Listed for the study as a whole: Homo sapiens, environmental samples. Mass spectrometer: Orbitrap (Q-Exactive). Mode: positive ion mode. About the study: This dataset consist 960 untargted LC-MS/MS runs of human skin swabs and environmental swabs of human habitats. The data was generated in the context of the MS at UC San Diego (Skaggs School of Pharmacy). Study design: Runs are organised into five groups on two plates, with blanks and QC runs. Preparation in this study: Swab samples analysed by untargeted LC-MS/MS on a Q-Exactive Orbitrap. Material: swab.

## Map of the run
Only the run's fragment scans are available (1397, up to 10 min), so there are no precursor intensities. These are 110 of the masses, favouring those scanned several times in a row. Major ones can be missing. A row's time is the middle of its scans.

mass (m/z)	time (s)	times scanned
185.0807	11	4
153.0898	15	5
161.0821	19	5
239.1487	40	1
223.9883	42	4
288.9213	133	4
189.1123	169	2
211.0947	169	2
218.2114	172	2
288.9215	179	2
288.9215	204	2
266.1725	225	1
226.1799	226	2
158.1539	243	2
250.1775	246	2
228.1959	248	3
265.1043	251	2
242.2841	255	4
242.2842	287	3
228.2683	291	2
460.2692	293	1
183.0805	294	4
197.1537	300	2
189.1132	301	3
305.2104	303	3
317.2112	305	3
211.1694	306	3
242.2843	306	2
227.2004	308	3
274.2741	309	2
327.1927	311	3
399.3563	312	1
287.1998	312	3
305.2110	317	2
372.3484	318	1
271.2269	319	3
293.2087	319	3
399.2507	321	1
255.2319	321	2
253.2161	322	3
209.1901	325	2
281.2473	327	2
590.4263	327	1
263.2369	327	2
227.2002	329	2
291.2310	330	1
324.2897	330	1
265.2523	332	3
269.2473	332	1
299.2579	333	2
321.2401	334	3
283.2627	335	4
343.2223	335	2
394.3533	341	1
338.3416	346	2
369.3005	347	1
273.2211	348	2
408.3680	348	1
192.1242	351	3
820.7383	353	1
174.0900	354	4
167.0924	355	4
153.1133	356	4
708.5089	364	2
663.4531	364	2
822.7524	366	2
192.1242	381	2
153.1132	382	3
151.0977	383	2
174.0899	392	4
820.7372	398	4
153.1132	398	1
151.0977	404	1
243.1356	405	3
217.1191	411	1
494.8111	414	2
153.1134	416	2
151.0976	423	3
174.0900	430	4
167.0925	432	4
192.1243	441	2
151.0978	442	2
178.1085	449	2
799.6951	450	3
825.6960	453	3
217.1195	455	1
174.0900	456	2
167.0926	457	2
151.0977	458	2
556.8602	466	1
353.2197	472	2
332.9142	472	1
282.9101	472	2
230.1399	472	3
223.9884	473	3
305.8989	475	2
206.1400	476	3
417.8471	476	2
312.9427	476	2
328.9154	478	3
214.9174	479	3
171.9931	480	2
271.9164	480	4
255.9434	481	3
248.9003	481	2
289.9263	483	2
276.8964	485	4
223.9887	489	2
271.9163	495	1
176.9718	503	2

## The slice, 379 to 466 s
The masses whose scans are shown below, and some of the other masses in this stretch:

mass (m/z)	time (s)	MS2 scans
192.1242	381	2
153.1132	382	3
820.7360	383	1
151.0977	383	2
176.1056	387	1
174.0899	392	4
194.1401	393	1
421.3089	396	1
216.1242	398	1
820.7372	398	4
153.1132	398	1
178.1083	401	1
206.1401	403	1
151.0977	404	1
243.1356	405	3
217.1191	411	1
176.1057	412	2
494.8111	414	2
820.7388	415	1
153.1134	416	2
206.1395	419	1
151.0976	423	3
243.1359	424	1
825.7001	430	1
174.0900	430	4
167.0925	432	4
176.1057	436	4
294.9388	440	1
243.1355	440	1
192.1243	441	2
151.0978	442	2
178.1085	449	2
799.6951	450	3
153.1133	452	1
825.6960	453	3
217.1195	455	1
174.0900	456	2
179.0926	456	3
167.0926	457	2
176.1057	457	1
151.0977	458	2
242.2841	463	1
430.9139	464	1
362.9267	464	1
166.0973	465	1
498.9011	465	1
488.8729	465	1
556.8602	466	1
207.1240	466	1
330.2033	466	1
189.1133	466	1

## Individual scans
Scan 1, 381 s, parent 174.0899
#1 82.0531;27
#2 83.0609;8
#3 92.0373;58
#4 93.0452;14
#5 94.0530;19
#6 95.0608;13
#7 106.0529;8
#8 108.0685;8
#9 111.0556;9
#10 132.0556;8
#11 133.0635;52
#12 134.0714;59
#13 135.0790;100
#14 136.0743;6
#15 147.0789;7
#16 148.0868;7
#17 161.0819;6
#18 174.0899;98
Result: By mass alone: 161.0819 C7H13O4+, 134.0714 C7H8N3+, 132.0556 C7H6N3+, 95.0608 C5H7N2+. No confident formula. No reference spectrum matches.

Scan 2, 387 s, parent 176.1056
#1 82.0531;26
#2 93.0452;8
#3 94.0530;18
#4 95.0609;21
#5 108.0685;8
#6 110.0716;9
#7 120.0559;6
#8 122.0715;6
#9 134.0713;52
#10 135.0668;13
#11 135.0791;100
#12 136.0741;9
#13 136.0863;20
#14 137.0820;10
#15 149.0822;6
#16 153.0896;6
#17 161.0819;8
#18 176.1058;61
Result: By mass alone: 161.0819 C7H13O4+, 135.0668 C6H7N4+, 134.0713 C7H8N3+, 122.0715 C6H8N3+, 120.0559 C6H6N3+, 110.0716 C5H8N3+. No confident formula. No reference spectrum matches.

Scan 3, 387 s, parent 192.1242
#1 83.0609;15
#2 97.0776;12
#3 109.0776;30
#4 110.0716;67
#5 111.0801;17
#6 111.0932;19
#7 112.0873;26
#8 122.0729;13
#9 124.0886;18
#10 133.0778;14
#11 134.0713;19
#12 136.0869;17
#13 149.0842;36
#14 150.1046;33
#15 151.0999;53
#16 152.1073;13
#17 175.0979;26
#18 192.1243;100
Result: The ion is C9H14N5+. A better scan would help confirm this.

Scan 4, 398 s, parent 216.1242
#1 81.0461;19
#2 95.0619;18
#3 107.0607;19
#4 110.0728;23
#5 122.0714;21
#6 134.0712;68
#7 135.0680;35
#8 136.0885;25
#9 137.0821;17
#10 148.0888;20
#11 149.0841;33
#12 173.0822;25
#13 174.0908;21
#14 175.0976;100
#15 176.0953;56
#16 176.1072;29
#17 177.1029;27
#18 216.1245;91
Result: Best ion formula, uncertain: C11H14N5+. This spectrum alone may not be enough to confirm it.

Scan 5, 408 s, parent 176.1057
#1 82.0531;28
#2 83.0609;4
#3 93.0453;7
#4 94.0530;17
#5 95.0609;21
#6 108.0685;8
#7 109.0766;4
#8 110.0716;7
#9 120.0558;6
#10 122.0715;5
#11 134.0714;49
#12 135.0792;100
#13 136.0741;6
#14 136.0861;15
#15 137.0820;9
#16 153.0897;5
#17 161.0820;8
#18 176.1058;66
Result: By mass alone: 134.0714 C7H8N3+, 122.0715 C6H8N3+, 120.0558 C6H6N3+, 110.0716 C5H8N3+. No confident formula. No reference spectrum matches.

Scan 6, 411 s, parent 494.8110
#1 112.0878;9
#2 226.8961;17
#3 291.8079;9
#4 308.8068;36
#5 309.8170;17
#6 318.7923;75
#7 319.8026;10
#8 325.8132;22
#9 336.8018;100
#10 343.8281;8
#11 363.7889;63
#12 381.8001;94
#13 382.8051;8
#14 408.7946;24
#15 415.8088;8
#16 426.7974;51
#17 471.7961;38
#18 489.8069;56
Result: Likely inorganic or metal-containing ion.

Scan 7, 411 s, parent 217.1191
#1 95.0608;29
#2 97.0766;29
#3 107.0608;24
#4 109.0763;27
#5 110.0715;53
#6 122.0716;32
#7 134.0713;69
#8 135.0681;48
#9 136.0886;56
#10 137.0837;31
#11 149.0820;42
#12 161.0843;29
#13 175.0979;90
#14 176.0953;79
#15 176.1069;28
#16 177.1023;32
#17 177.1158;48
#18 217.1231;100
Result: By mass alone: 134.0713 C7H8N3+, 122.0716 C6H8N3+, 110.0715 C5H8N3+, 109.0763 C6H9N2+, 97.0766 C5H9N2+, 95.0608 C5H7N2+. No confident formula. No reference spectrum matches.

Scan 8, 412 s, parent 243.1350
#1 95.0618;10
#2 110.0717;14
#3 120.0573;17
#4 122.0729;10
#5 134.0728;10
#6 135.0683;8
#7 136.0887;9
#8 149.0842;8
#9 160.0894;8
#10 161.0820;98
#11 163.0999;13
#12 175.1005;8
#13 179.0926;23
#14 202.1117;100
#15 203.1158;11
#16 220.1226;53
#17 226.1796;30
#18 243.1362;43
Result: The ion is C12H15N6+. Another ion of the same compound would help confirm this. Some main peaks are unassigned, so the spectrum may be mixed.

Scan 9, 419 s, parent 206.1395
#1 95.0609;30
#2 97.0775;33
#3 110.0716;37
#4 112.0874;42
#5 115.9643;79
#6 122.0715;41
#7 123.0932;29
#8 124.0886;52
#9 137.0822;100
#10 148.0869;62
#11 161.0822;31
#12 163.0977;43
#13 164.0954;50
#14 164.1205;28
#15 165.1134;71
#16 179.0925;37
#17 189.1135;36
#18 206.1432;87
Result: Mass differences fit NH3 to 189.1135, C2H7N to 161.0822. By mass alone: 161.0822 C8H9N4+, 137.0822 C6H9N4+, 122.0715 C6H8N3+, 112.0874 C5H10N3+, 110.0716 C5H8N3+, 95.0609 C5H7N2+. No confident formula. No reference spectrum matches.

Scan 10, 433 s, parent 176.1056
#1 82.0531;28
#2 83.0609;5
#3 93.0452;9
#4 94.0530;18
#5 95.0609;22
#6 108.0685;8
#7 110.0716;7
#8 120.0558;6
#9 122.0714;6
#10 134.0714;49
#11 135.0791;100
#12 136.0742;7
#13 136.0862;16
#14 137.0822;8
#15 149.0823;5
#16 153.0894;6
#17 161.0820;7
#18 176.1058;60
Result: By mass alone: 137.0822 C6H9N4+, 134.0714 C7H8N3+, 122.0714 C6H8N3+, 120.0558 C6H6N3+, 110.0716 C5H8N3+. No confident formula. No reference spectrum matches.

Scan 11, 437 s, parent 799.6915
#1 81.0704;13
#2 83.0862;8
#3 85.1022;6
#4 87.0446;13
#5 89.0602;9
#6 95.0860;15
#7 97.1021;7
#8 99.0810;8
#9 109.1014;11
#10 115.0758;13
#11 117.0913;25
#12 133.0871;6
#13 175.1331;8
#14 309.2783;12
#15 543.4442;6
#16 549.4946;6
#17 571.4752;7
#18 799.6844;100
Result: By mass alone: 117.0913 C6H13O2+, 115.0758 C6H11O2+, 109.1014 C8H13+, 99.0810 C6H11O+, 95.0860 C7H11+, 89.0602 C4H9O2+, 87.0446 C4H7O2+, 83.0862 C6H11+, 81.0704 C6H9+. No confident formula. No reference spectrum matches.

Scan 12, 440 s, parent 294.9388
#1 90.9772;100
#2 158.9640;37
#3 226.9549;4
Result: Likely salt cluster ion.

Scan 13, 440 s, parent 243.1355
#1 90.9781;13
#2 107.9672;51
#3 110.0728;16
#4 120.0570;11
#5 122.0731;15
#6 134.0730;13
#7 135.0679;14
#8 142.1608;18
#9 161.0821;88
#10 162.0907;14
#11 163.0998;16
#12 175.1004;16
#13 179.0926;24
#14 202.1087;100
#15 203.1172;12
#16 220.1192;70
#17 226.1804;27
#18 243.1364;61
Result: The ion is C12H15N6+. Another ion of the same compound would help confirm this.

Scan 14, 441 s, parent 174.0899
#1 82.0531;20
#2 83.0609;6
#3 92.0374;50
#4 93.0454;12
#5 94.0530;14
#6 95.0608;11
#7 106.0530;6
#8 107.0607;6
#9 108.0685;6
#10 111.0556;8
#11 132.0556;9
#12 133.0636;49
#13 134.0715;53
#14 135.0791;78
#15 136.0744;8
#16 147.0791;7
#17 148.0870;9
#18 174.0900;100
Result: By mass alone: 134.0715 C7H8N3+, 132.0556 C7H6N3+, 107.0607 C6H7N2+, 95.0608 C5H7N2+. No confident formula. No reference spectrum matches.

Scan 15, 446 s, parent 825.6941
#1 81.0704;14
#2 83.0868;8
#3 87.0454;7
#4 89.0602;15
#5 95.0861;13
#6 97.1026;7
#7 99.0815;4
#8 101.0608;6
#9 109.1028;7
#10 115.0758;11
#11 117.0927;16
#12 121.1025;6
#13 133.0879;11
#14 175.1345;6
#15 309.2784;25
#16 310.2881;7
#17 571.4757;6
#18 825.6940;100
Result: By mass alone: 115.0758 C6H11O2+, 95.0861 C7H11+, 89.0602 C4H9O2+, 81.0704 C6H9+. No confident formula. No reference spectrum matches.

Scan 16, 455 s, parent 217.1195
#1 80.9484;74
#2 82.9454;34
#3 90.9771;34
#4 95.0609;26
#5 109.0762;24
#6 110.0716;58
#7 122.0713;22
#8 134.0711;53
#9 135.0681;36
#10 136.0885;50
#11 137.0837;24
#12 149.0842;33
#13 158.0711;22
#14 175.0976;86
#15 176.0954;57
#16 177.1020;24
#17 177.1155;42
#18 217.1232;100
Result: By mass alone: 122.0713 C6H8N3+, 110.0716 C5H8N3+, 109.0762 C6H9N2+, 95.0609 C5H7N2+. No confident formula. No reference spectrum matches.

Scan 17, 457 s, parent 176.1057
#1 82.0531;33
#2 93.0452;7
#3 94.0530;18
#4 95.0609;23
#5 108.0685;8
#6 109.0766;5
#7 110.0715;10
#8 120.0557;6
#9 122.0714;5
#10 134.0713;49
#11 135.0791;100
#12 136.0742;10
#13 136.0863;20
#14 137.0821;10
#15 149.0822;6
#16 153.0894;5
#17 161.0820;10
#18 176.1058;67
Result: By mass alone: 149.0822 C7H9N4+, 134.0713 C7H8N3+, 122.0714 C6H8N3+, 120.0557 C6H6N3+, 110.0715 C5H8N3+, 109.0766 C6H9N2+. No confident formula. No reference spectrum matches.

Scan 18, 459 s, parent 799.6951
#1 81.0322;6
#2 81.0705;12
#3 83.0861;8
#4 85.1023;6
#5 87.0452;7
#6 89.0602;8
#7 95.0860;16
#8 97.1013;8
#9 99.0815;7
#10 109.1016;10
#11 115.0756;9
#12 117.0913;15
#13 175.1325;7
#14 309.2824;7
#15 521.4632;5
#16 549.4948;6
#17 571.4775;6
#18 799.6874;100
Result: By mass alone: 117.0913 C6H13O2+, 115.0756 C6H11O2+, 109.1016 C8H13+, 97.1013 C7H13+, 95.0860 C7H11+, 89.0602 C4H9O2+, 83.0861 C6H11+, 81.0705 C6H9+. No confident formula. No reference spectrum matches.

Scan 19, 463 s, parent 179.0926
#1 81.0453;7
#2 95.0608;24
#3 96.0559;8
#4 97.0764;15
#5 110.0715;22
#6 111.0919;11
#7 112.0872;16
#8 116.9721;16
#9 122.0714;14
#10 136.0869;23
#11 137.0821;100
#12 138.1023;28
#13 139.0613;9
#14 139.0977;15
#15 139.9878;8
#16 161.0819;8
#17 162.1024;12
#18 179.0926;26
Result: Likely formula C8H10N4O ([M+H]+, ion C8H11N4O+).
Assigned peaks:
179.0926 C8H11N4O+ precursor
161.0819 C8H9N4+ (loss of H2O)
139.0613 C5H7N4O+ (loss of C3H4)
137.0821 C6H9N4+ (loss of C2H2O)
136.0869 C7H10N3+ (loss of HNCO)
122.0714 C6H8N3+ (loss of C2H3NO)
112.0872 C5H10N3+ (loss of C3HNO)
111.0919 C6H11N2+ (loss of C2N2O)
110.0715 C5H8N3+ (loss of C3H3NO)
97.0764 C5H9N2+ (loss of C3H2N2O)
96.0559 C4H6N3+ (loss of C4H5NO)
95.0608 C5H7N2+ (loss of C3H4N2O)
81.0453 C4H5N2+ (loss of C4H6N2O)

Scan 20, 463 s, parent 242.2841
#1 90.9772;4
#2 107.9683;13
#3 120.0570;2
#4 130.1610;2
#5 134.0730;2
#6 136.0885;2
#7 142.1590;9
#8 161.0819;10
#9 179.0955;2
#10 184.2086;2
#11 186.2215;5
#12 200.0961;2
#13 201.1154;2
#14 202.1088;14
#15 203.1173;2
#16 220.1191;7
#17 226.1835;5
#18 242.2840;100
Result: Best ion formula, uncertain: C16H36N+.

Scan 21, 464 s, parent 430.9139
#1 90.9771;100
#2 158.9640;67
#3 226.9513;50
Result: Likely salt cluster ion.

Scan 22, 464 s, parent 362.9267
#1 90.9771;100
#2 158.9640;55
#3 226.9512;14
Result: Likely salt cluster ion.

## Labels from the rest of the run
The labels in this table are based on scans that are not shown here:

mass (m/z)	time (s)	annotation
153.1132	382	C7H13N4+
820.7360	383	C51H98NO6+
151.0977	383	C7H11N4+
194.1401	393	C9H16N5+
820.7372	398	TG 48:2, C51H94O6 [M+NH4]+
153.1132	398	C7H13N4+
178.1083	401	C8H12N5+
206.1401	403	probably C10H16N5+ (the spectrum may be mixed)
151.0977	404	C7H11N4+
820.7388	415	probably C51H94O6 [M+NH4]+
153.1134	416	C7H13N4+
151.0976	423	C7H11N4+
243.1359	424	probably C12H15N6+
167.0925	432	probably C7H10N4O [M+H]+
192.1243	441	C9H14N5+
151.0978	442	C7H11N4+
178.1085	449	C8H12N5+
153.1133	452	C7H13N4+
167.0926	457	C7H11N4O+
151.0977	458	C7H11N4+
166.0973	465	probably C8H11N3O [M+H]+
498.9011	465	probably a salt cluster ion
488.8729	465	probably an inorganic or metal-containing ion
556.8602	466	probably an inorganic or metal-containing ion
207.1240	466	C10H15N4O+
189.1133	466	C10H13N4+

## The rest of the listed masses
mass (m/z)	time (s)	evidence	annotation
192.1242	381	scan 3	probably C9H14N5+
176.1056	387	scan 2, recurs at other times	unknown (perhaps background, or a peak's tail)
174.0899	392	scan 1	unknown
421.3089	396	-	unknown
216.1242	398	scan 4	tentatively C11H14N5+
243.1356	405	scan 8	probably C12H15N6+ (the spectrum may be mixed)
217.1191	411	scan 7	unknown
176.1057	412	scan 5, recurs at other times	unknown (perhaps background, or a peak's tail)
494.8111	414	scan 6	probably an inorganic or metal-containing ion
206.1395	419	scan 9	unknown
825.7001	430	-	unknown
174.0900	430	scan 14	unknown
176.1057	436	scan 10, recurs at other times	unknown (perhaps background, or a peak's tail)
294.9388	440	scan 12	probably a salt cluster ion
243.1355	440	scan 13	probably C12H15N6+
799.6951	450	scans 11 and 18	unknown
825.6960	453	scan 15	unknown
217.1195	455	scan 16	unknown
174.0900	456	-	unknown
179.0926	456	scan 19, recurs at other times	probably C8H10N4O [M+H]+ (perhaps background, or a peak's tail)
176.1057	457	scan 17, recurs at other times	unknown (perhaps background, or a peak's tail)
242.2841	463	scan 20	tentatively C16H36N+
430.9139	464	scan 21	probably a salt cluster ion
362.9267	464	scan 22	probably a salt cluster ion
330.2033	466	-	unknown